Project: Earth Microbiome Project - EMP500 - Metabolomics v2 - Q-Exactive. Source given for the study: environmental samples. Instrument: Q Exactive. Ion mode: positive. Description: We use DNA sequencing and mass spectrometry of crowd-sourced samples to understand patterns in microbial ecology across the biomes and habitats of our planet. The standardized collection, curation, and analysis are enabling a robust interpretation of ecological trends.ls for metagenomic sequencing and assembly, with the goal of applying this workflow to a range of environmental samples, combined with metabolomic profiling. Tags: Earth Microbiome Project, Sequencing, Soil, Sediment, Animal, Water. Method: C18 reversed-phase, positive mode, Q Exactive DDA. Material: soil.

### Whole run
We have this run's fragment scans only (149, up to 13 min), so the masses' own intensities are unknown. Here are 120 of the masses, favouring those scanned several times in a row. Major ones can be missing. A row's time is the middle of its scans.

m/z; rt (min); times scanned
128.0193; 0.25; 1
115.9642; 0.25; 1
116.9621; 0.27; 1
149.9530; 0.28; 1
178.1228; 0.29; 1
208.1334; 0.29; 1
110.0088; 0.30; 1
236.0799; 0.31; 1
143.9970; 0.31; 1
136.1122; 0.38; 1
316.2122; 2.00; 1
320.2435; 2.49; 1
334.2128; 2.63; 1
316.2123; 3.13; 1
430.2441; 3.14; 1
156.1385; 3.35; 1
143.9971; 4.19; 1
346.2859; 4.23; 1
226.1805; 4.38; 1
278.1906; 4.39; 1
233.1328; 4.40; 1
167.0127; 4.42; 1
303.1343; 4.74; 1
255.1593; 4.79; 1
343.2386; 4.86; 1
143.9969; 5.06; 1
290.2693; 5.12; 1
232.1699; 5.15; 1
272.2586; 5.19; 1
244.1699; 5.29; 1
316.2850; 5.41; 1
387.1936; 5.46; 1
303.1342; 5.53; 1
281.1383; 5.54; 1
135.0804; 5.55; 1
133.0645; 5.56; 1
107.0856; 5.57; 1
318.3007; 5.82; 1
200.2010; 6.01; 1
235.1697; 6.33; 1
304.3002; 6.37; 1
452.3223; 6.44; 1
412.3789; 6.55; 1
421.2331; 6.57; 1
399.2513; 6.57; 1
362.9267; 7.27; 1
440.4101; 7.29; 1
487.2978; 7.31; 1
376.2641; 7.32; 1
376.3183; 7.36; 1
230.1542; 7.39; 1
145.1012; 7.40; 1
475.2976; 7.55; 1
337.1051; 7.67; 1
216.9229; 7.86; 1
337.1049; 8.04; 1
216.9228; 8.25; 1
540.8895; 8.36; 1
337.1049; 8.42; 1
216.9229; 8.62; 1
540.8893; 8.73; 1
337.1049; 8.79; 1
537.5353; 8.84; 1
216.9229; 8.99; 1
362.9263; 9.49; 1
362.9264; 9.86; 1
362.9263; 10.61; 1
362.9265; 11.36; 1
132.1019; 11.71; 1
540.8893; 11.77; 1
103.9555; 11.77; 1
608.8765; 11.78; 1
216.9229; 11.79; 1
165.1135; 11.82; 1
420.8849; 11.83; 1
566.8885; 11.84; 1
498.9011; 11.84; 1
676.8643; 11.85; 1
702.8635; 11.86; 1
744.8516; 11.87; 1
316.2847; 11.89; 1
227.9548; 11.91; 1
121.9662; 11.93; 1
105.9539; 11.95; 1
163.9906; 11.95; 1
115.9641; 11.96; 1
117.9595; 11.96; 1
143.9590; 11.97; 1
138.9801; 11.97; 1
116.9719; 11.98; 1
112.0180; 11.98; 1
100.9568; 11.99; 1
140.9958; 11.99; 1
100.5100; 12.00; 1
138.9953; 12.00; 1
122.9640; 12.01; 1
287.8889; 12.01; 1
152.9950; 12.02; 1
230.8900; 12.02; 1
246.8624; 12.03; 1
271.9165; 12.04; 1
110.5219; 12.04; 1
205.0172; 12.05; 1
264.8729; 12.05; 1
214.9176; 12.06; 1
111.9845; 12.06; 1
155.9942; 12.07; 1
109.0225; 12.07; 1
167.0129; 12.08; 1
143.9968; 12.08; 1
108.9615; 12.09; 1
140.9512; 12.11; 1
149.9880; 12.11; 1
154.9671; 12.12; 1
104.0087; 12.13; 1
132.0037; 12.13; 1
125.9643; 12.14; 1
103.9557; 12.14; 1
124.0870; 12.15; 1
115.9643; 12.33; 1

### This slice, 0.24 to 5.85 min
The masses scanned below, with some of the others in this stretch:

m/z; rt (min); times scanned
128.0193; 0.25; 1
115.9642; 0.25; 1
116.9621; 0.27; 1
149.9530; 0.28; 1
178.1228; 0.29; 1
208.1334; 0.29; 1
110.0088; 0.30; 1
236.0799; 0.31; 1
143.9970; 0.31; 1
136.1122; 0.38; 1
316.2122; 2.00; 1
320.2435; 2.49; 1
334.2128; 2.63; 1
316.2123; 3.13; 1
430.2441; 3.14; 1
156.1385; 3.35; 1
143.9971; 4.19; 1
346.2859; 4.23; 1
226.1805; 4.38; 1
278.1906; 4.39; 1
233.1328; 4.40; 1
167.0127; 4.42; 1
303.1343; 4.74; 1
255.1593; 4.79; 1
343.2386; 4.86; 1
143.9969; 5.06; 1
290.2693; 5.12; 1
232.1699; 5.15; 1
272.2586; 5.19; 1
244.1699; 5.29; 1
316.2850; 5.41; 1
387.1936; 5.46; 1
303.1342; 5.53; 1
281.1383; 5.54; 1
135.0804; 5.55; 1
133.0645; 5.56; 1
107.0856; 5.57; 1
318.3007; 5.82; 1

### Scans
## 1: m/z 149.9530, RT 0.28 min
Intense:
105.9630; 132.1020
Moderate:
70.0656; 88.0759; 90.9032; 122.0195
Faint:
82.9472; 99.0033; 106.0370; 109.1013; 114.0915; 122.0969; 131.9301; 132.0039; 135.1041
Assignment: Reads as inorganic or metal-containing ion. A better scan would help confirm this.

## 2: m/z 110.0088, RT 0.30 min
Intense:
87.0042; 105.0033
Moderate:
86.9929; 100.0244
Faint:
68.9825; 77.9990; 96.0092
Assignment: Reads as magnesium adduct ion (MgC3H4NO2+).

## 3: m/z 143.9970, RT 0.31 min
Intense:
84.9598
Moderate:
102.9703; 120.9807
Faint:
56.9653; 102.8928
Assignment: Reads as calcium adduct ion (CaC4H5N2Na+).

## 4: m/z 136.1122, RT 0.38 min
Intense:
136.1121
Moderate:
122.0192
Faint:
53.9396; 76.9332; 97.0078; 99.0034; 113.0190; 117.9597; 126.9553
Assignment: Tentative composition C9H14N+.

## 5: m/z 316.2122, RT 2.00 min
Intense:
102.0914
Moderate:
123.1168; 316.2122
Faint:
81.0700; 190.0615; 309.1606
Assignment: Likely formula C16H29NO5 ([M+H]+, ion C16H30NO5+). A better scan would help confirm this.
Assigned peaks: 316.2122 = C16H30NO5+ (precursor); 123.1168 = C9H15+; 102.0914 = C5H12NO+; 81.0700 = C6H9+

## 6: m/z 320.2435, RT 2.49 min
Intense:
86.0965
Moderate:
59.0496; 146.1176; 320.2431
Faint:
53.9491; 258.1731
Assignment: Formula candidates: C16H34NO5+ 0.65. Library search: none.

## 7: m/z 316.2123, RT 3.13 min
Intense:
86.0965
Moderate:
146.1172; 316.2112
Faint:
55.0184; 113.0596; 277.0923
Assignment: Likely formula C16H29NO5 ([M+H]+, ion C16H30NO5+). A better scan would help confirm this.
Assigned peaks: 316.2112 = C16H30NO5+ (precursor); 146.1172 = C7H16NO2+; 113.0596 = C6H9O2+; 86.0965 = C5H12N+; 55.0184 = C3H3O+
Ranked candidates for C16H29NO5 [M+H]+: CC(C)CC(NC(=O)CCCCCCCCC(=O)O)C(=O)O (in silico) 0.08; CCC(C)C(NC(=O)CCCCCCCCC(=O)O)C(=O)O (in silico) 0.04; other 0.88

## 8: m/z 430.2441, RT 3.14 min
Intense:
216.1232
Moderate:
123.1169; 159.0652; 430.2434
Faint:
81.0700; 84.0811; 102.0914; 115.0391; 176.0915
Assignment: Likely COC(=O)CCC(=O)OCCN1C(C)(C)CC(OC(=O)CCC(=O)OC)CC1(C)C (C21H35NO8, [M+H]+). Likely class: Carboxylic acids and derivatives.
Assigned peaks: 430.2434 = C21H36NO8+ (precursor); 216.1232 = C10H18NO4+; 176.0915 = C7H14NO4+; 159.0652 = C7H11O4+; 123.1169 = C9H15+; 115.0391 = C5H7O3+; 102.0914 = C5H12NO+; 84.0811 = C5H10N+ tetrahydropyridinium (piperidine type); 81.0700 = C6H9+
Ranked candidates for C21H35NO8 [M+H]+: COC(=O)CCC(=O)OCCN1C(C)(C)CC(OC(=O)CCC(=O)OC)CC1(C)C 0.77; other 0.23

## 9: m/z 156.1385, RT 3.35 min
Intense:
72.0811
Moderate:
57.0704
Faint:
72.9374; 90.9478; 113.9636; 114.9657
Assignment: Likely formula C9H17NO ([M+H]+, ion C9H18NO+).
Assigned peaks: 72.0811 = C4H10N+; 57.0704 = C4H9+

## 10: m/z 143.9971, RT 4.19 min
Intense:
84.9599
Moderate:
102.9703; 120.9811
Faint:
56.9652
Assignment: Reads as inorganic or metal-containing ion.

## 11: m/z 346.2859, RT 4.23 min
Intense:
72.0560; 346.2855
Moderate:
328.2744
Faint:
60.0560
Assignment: Tentative composition C21H36N3O+.
Assigned peaks: 346.2855 = C21H36N3O+ (precursor); 328.2744 = C21H34N3+

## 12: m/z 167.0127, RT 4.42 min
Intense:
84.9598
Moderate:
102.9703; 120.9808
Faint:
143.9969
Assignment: Reads as inorganic or metal-containing ion.

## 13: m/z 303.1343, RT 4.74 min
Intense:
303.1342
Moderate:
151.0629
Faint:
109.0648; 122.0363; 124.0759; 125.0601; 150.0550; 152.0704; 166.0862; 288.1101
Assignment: [M+H]+ of C16H18N2O4; a weak lead is bis(2,5-dimethoxyphenyl)diazene, COc1ccc(OC)c(N=Nc2cc(OC)ccc2OC)c1 or something close to it.
Assigned peaks: 303.1342 = C16H19N2O4+ (precursor); 288.1101 = C15H16N2O4+•; 166.0862 = C9H12NO2+; 152.0704 = C8H10NO2+; 151.0629 = C8H9NO2+•; 150.0550 = C8H8NO2+; 125.0601 = C7H9O2+; 124.0759 = C7H10NO+; 122.0363 = C7H6O2+•; 109.0648 = C7H9O+
Ranked candidates for C16H18N2O4 [M+H]+: bis(2,5-dimethoxyphenyl)diazene, COc1ccc(OC)c(N=Nc2cc(OC)ccc2OC)c1 0.22; bis(2,4-dimethoxyphenyl)diazene, COc1ccc(N=Nc2ccc(OC)cc2OC)c(OC)c1 0.11; bis(2,6-dimethoxyphenyl)diazene, COc1cccc(OC)c1N=Nc1c(OC)cccc1OC 0.03; COc1ccc(CO)cc1N=Nc1cc(CO)ccc1OC 0.03; other 0.61

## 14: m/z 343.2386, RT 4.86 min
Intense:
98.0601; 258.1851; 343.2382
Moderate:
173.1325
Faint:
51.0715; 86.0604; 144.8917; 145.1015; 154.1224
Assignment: Formula candidates: C21H31N2O2+ 0.64. The first would be C21H30N2O2 as [M+H]+. Under C21H31N2O2+: assigned ions: 258.1851 C17H24NO+, 173.1325 C13H17+, 154.1224 C9H16NO+, 145.1015 C11H13+, 98.0601 C5H8NO+, 86.0604 C4H8NO+. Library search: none.

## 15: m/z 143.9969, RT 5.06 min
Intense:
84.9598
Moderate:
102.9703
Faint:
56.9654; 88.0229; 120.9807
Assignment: Reads as inorganic or metal-containing ion.

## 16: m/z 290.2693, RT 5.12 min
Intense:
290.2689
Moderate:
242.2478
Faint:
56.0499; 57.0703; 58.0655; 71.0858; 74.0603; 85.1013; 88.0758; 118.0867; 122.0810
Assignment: Likely formula C16H35NO3 ([M+H]+, ion C16H36NO3+). Likely class: Organonitrogen compounds.
Assigned peaks: 290.2689 = C16H36NO3+ (precursor); 242.2478 = C15H32NO+; 122.0810 = C4H12NO3+; 118.0867 = C5H12NO2+; 88.0758 = C4H10NO+; 85.1013 = C6H13+; 74.0603 = C3H8NO+; 71.0858 = C5H11+; 58.0655 = C3H8N+; 57.0703 = C4H9+; 56.0499 = C3H6N+
Ranked candidates for C16H35NO3 [M+H]+: N,N-bis(2-hydroxyethyl)dodecan-1-amine oxide, CCCCCCCCCCCC[N+]([O-])(CCO)CCO 0.49; other 0.51

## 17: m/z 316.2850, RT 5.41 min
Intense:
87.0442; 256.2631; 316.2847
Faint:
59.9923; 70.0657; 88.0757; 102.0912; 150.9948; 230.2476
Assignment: [M+H]+ of C18H37NO3; a weak lead is 2-[dodecyl(2-hydroxyethyl)amino]ethyl acetate, CCCCCCCCCCCCN(CCO)CCOC(C)=O or something close to it.
Assigned peaks: 316.2847 = C18H38NO3+ (precursor); 256.2631 = C16H34NO+; 230.2476 = C14H32NO+; 102.0912 = C5H12NO+; 88.0757 = C4H10NO+; 87.0442 = C4H7O2+; 70.0657 = C4H8N+
Ranked candidates for C18H37NO3 [M+H]+: 2-[dodecyl(2-hydroxyethyl)amino]ethyl acetate, CCCCCCCCCCCCN(CCO)CCOC(C)=O 0.35; other 0.65

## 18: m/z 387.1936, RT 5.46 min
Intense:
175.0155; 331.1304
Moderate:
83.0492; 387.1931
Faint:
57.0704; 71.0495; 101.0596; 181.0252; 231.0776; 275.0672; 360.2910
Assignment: Tentative composition C21H27N2O5+.

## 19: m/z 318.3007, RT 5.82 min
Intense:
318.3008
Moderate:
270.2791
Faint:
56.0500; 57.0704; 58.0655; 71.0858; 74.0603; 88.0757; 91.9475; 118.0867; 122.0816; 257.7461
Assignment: [M+H]+ of C18H39NO3; a weak lead is N,N-bis(2-hydroxyethyl)tetradecan-1-amine oxide, CCCCCCCCCCCCCC[N+]([O-])(CCO)CCO or something close to it. Likely class: Organonitrogen compounds.
Assigned peaks: 318.3008 = C18H40NO3+ (precursor); 270.2791 = C17H36NO+; 122.0816 = C4H12NO3+; 118.0867 = C5H12NO2+; 88.0757 = C4H10NO+; 74.0603 = C3H8NO+; 71.0858 = C5H11+; 58.0655 = C3H8N+; 57.0704 = C4H9+; 56.0500 = C3H6N+

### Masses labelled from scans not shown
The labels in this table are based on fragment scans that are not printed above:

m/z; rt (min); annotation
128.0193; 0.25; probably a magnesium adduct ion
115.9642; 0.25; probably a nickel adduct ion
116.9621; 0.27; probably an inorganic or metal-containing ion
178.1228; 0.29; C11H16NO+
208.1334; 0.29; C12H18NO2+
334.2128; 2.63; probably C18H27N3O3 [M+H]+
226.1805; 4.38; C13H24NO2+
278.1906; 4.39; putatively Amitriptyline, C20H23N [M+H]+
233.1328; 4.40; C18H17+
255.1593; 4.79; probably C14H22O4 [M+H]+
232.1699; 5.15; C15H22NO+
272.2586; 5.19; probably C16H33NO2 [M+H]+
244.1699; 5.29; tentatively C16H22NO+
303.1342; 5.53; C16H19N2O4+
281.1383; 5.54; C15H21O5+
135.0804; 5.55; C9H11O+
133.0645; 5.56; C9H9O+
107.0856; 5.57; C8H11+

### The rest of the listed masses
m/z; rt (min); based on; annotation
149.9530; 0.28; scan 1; probably an inorganic or metal-containing ion
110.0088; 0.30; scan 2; probably a magnesium adduct ion
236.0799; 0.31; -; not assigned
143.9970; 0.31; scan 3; probably a calcium adduct ion
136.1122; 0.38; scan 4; tentatively C9H14N+
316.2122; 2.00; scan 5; probably C16H29NO5 [M+H]+
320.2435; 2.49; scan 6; not assigned
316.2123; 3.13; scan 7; probably C16H29NO5 [M+H]+
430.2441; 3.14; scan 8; likely COC(=O)CCC(=O)OCCN1C(C)(C)CC(OC(=O)CCC(=O)OC)CC1(C)C, C21H35NO8 [M+H]+, usually a lab contaminant
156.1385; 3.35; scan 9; probably C9H17NO [M+H]+
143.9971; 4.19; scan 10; probably an inorganic or metal-containing ion
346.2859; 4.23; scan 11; tentatively C21H36N3O+
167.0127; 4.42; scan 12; probably an inorganic or metal-containing ion
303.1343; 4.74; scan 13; tentatively bis(2,5-dimethoxyphenyl)diazene or an isomer, C16H18N2O4 [M+H]+, usually a lab contaminant
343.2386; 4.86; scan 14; not assigned
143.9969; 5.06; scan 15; probably an inorganic or metal-containing ion
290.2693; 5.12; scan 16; probably C16H35NO3 [M+H]+
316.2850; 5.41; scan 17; tentatively 2-[dodecyl(2-hydroxyethyl)amino]ethyl acetate or an isomer, C18H37NO3 [M+H]+, usually a lab contaminant
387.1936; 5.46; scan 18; tentatively C21H27N2O5+
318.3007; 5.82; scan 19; tentatively N,N-bis(2-hydroxyethyl)tetradecan-1-amine oxide or an isomer, C18H39NO3 [M+H]+, usually a lab contaminant